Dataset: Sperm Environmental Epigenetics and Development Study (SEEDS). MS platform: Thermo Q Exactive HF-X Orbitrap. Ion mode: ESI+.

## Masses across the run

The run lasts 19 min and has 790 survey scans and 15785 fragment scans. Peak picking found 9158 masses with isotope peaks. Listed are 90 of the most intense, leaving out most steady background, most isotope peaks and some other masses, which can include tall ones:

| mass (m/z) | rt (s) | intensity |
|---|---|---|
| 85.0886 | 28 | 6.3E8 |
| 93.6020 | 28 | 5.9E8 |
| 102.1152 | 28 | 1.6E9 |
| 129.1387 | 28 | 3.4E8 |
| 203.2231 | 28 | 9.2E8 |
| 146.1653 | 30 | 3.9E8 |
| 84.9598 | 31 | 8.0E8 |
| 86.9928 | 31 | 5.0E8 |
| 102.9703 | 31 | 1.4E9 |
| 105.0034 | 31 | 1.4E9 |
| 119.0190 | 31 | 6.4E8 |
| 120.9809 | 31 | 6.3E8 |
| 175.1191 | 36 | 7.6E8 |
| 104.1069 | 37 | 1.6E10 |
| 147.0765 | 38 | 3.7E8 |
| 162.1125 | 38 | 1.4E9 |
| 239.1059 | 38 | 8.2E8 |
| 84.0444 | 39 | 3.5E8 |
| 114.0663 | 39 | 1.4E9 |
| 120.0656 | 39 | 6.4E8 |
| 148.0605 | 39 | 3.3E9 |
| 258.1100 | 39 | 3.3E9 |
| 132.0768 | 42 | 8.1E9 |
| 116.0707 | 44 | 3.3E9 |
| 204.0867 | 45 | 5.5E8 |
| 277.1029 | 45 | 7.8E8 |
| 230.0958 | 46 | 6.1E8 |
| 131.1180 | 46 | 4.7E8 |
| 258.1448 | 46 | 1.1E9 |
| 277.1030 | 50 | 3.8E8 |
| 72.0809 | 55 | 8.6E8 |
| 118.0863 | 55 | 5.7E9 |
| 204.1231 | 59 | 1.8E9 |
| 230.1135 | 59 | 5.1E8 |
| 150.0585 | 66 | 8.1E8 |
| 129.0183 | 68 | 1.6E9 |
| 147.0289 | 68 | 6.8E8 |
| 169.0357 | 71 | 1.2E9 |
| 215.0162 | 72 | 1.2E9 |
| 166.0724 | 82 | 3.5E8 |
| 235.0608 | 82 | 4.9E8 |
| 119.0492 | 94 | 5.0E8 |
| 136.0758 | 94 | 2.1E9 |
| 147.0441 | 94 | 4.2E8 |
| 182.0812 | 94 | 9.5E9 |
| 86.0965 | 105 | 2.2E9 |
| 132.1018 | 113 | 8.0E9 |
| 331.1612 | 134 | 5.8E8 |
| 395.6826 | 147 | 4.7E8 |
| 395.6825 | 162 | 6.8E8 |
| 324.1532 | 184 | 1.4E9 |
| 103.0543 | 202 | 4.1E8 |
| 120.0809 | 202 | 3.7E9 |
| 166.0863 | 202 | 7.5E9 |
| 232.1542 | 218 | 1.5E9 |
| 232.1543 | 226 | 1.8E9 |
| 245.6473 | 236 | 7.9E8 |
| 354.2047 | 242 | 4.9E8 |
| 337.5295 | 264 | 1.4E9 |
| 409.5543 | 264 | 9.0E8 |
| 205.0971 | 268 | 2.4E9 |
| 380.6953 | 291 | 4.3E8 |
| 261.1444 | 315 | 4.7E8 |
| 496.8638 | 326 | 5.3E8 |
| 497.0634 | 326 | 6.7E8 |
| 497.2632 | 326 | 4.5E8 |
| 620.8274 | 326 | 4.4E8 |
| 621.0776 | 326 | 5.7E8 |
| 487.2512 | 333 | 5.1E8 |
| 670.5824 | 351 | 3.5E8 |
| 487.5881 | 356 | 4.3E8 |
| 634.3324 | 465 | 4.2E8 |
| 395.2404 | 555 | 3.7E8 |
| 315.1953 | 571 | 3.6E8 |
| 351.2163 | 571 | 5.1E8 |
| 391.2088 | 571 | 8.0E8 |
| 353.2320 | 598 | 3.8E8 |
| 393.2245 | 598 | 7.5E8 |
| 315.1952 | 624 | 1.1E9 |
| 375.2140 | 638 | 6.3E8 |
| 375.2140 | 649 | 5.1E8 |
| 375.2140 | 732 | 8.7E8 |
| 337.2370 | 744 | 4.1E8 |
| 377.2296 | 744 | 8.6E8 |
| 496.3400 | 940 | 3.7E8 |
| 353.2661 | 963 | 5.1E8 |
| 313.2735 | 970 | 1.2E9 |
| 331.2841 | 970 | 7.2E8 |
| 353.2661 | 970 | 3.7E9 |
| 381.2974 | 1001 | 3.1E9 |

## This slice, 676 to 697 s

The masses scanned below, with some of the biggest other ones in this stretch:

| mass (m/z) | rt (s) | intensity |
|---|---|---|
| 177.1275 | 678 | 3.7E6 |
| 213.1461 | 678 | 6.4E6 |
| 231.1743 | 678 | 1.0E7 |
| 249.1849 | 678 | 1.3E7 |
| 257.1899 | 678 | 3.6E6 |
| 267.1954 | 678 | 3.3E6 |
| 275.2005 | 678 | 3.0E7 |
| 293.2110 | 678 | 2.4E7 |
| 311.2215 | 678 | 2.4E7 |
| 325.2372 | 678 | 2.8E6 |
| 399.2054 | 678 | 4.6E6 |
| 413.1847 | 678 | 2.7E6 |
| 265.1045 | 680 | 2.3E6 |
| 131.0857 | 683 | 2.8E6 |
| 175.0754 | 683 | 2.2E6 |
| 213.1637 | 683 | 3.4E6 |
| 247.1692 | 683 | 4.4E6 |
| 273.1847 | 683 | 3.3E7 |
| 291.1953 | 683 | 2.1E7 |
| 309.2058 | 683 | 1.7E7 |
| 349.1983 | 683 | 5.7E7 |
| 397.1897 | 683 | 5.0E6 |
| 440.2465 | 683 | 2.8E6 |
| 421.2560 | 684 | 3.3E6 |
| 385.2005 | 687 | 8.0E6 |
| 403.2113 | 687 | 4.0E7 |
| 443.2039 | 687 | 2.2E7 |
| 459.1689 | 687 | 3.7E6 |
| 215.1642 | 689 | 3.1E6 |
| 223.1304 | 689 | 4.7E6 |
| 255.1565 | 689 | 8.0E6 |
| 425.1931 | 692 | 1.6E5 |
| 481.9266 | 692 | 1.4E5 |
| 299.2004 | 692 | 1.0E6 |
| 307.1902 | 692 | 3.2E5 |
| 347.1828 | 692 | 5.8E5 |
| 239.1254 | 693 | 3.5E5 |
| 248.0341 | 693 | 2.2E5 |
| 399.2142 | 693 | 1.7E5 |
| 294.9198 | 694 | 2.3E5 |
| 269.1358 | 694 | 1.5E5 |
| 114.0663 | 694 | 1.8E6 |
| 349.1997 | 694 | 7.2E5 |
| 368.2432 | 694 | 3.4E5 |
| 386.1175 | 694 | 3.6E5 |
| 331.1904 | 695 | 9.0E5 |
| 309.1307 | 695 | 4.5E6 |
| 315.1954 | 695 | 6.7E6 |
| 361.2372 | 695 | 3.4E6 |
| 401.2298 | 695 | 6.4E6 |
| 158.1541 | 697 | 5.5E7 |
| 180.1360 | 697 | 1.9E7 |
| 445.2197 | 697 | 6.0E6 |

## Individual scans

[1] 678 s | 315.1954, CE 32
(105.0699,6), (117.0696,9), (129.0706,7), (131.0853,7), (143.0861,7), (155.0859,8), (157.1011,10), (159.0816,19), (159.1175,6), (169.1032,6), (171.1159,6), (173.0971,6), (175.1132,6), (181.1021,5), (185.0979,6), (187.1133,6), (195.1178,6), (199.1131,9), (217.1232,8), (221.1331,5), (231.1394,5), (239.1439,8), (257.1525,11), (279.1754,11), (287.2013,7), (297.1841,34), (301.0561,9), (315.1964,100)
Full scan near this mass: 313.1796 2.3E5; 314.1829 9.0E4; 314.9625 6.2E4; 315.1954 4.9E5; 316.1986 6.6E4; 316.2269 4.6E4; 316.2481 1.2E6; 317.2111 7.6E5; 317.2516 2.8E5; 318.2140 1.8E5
Ion formula C20H27O3+; adduct and structure open.
Structure candidates for C20H28O4 [M+H-H2O]+, most likely first: PGB3 (LMFA03010141), CCC=CCC(O)C=CC1=C(CC=CCCCC(=O)O)C(=O)CC1 0.15; none of these 0.85
Peaks: 315.1964 C20H27O3+ (precursor); 297.1841 C20H25O2+; 287.2013 C19H27O2+; 279.1754 C20H23O+; 239.1439 C17H19O+; 221.1331 C17H17+; 217.1232 C14H17O2+; 195.1178 C15H15+; 181.1021 C14H13+; 173.0971 C12H13O+; 159.1175 C12H15+; 159.0816 C11H11O+; 157.1011 C12H13+; 155.0859 C12H11+; 143.0861 C11H11+; 131.0853 C10H11+; 129.0706 C10H9+; 117.0696 C9H9+; 105.0699 C8H9+

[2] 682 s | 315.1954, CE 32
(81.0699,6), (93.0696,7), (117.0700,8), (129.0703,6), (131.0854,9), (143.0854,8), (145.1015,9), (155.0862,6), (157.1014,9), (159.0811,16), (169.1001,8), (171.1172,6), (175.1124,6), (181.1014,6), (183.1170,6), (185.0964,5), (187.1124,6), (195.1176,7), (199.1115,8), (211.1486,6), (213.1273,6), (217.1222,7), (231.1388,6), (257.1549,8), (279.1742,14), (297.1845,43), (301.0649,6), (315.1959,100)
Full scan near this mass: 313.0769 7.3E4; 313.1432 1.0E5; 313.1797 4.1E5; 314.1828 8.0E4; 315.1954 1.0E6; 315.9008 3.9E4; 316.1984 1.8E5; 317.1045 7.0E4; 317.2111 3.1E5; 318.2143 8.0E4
Ion formula C20H27O3+; adduct and structure open.
Peaks: 315.1959 C20H27O3+ (precursor); 297.1845 C20H25O2+; 279.1742 C20H23O+; 231.1388 C15H19O2+; 217.1222 C14H17O2+; 213.1273 C15H17O+; 211.1486 C16H19+; 199.1115 C14H15O+; 195.1176 C15H15+; 187.1124 C13H15O+; 185.0964 C13H13O+; 183.1170 C14H15+; 181.1014 C14H13+; 175.1124 C12H15O+; 171.1172 C13H15+; 159.0811 C11H11O+; 157.1014 C12H13+; 155.0862 C12H11+; 145.1015 C11H13+; 143.0854 C11H11+; 131.0854 C10H11+; 129.0703 C10H9+; 117.0700 C9H9+; 93.0696 C7H9+; 81.0699 C6H9+

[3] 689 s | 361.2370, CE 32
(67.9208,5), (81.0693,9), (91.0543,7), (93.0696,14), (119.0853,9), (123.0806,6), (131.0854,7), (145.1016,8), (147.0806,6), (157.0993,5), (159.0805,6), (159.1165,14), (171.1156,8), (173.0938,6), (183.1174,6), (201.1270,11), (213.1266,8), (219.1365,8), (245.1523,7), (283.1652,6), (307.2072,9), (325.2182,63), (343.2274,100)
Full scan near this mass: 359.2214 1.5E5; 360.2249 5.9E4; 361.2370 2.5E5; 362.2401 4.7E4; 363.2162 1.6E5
Ion formula C22H33O4+; adduct and structure open.
Peaks: 343.2274 C22H31O3+; 213.1266 C15H17O+; 201.1270 C14H17O+; 183.1174 C14H15+; 159.1165 C12H15+; 159.0805 C11H11O+; 147.0806 C10H11O+; 145.1016 C11H13+; 131.0854 C10H11+; 123.0806 C8H11O+; 119.0853 C9H11+; 93.0696 C7H9+; 91.0543 C7H7+; 81.0693 C6H9+

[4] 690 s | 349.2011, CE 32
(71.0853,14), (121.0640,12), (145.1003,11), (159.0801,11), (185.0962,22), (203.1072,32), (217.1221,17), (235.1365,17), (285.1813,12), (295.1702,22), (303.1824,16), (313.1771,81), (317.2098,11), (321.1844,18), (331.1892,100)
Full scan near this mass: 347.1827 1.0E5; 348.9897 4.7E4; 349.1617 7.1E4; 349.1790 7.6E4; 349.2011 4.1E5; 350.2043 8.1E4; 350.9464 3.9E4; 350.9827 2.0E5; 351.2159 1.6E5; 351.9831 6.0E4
Ion formula C20H29O5+; adduct and structure open.

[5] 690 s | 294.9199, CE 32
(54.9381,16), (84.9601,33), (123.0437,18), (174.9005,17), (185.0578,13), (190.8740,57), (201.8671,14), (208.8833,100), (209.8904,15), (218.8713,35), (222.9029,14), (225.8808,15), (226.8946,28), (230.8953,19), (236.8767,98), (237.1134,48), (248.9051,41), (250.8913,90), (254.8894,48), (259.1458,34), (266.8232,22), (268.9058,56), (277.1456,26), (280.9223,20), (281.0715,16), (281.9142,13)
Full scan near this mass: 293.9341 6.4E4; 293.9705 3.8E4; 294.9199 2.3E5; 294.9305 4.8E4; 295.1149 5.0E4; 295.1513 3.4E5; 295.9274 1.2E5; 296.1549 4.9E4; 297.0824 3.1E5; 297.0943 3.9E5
Reads as inorganic or metal-containing ion. The spectrum may be mixed.

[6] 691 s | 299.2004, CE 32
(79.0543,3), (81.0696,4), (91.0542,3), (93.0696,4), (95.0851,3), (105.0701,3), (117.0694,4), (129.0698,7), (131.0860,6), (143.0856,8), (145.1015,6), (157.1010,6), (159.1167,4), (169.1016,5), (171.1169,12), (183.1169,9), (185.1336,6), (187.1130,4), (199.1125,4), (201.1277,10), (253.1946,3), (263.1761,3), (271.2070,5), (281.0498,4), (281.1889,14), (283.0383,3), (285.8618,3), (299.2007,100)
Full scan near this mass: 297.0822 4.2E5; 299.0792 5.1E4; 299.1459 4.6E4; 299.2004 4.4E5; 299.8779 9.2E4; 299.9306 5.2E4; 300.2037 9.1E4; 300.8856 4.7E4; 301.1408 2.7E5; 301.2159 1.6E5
Ion formula C20H27O2+; adduct and structure open.
Structure candidates for C20H30O4 [M+H-2H2O]+, most likely first: Prostaglandin J2, CCCCCC(O)C=CC1C(=O)C=CC1CC=CCCCC(=O)O 0.12; none of these 0.88
Peaks: 299.2007 C20H27O2+ (precursor); 253.1946 C19H25+; 201.1277 C14H17O+; 199.1125 C14H15O+; 185.1336 C14H17+; 183.1169 C14H15+; 171.1169 C13H15+; 169.1016 C13H13+; 159.1167 C12H15+; 157.1010 C12H13+; 145.1015 C11H13+; 143.0856 C11H11+; 131.0860 C10H11+; 129.0698 C10H9+; 117.0694 C9H9+; 105.0701 C8H9+; 95.0851 C7H11+; 93.0696 C7H9+; 91.0542 C7H7+; 81.0696 C6H9+; 79.0543 C6H7+

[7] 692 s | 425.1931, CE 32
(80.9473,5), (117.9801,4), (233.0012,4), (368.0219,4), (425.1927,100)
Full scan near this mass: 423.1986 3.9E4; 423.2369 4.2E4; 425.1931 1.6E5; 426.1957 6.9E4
Best ion formula, uncertain: C23H30NaO6+. This scan alone may not settle the call.

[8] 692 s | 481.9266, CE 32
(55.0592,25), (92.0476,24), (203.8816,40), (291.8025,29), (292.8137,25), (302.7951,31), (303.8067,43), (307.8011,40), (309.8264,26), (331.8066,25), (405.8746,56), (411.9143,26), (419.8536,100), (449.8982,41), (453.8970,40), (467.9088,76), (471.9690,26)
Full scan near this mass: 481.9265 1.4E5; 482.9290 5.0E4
Reads as inorganic or metal-containing ion. This scan alone may not settle the call.

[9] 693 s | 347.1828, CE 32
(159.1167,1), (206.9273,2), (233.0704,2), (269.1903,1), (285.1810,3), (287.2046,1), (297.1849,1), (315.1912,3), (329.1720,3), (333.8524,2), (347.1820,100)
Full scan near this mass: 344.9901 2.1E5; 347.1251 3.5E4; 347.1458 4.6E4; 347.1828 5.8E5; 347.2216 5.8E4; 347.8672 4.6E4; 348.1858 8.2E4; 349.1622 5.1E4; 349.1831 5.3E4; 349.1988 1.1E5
Best ion formula, uncertain: C18H28NaO5+. This scan alone may not settle the call.

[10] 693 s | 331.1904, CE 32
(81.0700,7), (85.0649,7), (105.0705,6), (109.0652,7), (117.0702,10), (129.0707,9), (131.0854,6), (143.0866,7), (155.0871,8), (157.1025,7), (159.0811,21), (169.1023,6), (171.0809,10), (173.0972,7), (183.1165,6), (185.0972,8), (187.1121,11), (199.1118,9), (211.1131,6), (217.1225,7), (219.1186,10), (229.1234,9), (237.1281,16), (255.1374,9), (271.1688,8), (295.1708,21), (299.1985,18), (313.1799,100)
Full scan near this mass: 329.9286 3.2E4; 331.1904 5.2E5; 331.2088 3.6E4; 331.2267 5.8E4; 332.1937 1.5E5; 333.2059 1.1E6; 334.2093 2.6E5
Losses from the precursor: H2O to 313.1799. Fragments with one fitting formula: 131.0854 C10H11+, 117.0702 C9H9+, 109.0652 C7H9O+, 105.0705 C8H9+, 85.0649 C5H9O+, 81.0700 C6H9+.

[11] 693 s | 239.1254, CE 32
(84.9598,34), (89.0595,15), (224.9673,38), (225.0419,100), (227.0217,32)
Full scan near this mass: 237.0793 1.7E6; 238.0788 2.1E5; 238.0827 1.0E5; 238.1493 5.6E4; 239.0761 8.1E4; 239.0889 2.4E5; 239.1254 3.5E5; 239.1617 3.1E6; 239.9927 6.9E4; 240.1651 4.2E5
Reads as siloxane background ion. The spectrum may be mixed.

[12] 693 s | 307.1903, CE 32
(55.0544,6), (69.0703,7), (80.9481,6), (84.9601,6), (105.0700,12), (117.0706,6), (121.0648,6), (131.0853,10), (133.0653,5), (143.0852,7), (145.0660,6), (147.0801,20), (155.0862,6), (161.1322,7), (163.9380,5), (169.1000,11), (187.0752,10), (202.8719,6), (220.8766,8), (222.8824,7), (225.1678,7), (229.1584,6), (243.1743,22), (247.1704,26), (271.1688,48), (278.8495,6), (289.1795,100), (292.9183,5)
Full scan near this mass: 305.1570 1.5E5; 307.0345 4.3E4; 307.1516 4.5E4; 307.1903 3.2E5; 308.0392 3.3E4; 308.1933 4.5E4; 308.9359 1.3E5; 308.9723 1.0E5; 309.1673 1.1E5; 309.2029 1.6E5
Ion formula C18H27O4+; adduct and structure open.
Peaks: 289.1795 C18H25O3+; 271.1688 C18H23O2+; 247.1704 C16H23O2+; 243.1743 C17H23O+; 229.1584 C16H21O+; 161.1322 C12H17+; 155.0862 C12H11+; 147.0801 C10H11O+; 143.0852 C11H11+; 133.0653 C9H9O+; 131.0853 C10H11+; 121.0648 C8H9O+; 117.0706 C9H9+; 105.0700 C8H9+; 69.0703 C5H9+; 55.0544 C4H7+

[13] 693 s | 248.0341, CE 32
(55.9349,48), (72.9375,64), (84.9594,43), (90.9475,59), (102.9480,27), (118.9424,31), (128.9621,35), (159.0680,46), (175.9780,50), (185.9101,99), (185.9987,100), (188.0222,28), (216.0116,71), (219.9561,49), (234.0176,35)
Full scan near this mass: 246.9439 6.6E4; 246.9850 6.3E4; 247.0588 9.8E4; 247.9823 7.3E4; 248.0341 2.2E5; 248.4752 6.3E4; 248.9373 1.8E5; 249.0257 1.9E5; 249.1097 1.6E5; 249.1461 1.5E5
Reads as inorganic or metal-containing ion.

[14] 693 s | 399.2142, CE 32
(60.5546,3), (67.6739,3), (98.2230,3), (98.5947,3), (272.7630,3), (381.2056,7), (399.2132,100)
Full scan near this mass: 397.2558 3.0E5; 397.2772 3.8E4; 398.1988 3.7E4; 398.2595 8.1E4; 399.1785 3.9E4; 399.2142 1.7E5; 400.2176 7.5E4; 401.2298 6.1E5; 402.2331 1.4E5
Ion formula C22H32NaO5+; adduct and structure open. This scan alone may not settle the call.

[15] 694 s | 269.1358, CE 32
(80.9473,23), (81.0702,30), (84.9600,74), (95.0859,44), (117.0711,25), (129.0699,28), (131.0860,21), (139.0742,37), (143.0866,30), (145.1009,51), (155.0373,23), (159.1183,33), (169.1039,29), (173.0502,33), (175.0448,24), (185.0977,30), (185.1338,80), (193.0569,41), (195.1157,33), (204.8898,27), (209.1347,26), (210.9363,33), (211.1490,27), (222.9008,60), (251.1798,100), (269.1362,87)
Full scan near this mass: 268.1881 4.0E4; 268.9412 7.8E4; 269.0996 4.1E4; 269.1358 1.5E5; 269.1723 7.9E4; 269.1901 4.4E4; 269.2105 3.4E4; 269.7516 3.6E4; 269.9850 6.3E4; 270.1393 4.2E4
Best ion formula, uncertain: C12H22NaO5+. The call may need more than this one scan. The spectrum may be mixed.

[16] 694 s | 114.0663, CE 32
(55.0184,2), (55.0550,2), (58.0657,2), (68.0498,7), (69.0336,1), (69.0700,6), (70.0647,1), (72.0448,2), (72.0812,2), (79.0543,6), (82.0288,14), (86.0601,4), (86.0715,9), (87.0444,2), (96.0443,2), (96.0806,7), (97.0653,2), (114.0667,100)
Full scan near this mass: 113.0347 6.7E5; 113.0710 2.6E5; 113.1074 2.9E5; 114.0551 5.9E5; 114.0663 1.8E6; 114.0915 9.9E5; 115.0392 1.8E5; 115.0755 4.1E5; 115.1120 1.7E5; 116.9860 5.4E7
Ion formula C4H8N3O+; adduct and structure open.

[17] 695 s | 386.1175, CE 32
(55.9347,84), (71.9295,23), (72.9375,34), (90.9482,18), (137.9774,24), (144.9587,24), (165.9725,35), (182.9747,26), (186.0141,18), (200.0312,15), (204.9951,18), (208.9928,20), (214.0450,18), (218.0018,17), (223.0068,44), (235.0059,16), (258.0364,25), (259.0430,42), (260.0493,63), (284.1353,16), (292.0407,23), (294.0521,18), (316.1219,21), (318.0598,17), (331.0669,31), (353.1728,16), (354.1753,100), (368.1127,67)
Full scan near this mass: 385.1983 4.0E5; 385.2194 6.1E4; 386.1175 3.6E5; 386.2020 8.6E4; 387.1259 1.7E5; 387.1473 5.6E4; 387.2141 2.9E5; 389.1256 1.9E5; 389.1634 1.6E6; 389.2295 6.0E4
Reads as iron adduct ion (FeC17H29NO3Cl+).

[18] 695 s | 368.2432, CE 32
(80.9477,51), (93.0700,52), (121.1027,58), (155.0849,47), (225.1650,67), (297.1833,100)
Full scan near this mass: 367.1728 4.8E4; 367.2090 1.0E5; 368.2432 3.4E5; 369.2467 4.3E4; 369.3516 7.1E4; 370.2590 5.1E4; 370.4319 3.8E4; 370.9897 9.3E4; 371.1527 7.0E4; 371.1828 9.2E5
Ion C20H34NO5+, likely [M+NH4]+ of C20H30O5; structure open.

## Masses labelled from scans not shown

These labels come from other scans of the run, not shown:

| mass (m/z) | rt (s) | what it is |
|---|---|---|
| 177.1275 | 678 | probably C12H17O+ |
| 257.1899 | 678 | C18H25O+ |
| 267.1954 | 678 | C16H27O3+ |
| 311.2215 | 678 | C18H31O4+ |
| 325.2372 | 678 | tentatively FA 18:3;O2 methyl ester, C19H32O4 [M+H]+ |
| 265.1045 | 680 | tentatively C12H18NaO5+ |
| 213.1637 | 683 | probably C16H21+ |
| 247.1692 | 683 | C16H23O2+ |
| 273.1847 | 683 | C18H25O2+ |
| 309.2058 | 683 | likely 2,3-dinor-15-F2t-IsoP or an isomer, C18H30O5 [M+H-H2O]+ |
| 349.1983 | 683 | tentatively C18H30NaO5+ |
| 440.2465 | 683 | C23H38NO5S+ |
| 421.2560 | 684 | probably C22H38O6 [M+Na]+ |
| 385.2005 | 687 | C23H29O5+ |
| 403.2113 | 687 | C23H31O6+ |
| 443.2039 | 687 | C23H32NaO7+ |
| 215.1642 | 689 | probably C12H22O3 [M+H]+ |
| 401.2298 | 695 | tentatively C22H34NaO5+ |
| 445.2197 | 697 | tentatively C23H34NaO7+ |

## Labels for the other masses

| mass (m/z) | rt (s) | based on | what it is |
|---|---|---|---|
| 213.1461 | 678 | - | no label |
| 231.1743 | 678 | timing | probably [M+H-2H2O]+ of the molecule that gives 267.1954 (C16H26O3) |
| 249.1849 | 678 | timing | probably [M+H-H2O]+ of the molecule that gives 267.1954 (C16H26O3) |
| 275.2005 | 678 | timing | probably [M+H-2H2O]+ of the molecule that gives 311.2215 (C18H30O4) |
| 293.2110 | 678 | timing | probably [M+H-H2O]+ of the molecule that gives 311.2215 (C18H30O4) |
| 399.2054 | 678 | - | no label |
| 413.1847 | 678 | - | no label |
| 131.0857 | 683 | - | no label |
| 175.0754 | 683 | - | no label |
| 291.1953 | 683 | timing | probably [M+H-2H2O]+ of the molecule that gives 309.2058 (likely 2,3-dinor-15-F2t-IsoP or an isomer) |
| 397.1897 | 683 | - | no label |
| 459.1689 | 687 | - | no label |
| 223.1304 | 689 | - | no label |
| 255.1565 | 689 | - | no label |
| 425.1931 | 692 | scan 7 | tentatively C23H30NaO6+ |
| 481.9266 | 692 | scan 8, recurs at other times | probably an inorganic or metal-containing ion (perhaps background, or a peak's tail) |
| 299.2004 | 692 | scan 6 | C20H27O2+ |
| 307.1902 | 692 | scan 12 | C18H27O4+ |
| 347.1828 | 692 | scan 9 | tentatively C18H28NaO5+ |
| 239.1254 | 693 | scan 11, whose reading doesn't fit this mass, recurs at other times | no label (perhaps background, or a peak's tail) |
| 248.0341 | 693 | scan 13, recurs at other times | probably an inorganic or metal-containing ion (perhaps background, or a peak's tail) |
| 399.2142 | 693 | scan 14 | probably C22H32NaO5+ |
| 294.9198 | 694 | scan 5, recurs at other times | probably an inorganic or metal-containing ion (perhaps background, or a peak's tail) |
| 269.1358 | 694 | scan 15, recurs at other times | tentatively C12H22NaO5+ (the spectrum may be mixed) (perhaps background, or a peak's tail) |
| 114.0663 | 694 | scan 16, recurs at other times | probably C4H8N3O+ (perhaps background, or a peak's tail) |
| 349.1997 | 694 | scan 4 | probably C20H29O5+ |
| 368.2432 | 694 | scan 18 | probably C20H30O5 [M+NH4]+ |
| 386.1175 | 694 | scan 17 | probably an iron adduct ion |
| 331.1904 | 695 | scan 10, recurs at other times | no label (perhaps background, or a peak's tail) |
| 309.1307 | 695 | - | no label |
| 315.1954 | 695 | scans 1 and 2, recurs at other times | C20H27O3+ (perhaps background, or a peak's tail) |
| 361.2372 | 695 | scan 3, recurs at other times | C22H33O4+ (perhaps background, or a peak's tail) |
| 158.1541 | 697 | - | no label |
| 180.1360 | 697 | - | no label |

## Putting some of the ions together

- At 678 s, 3 masses probably come from one molecule, C18H30O4: 311.2215 [M+H]+, 293.2110 [M+H-H2O]+ and 275.2005 [M+H-2H2O]+.
- At 678 s, 3 masses probably come from one molecule, C16H26O3: 267.1954 [M+H]+, 249.1849 [M+H-H2O]+ and 231.1743 [M+H-2H2O]+.
- At 683 s, 2 masses probably come from one molecule, likely 2,3-dinor-15-F2t-IsoP or an isomer (C18H30O5): 309.2058 [M+H-H2O]+ and 291.1953 [M+H-2H2O]+.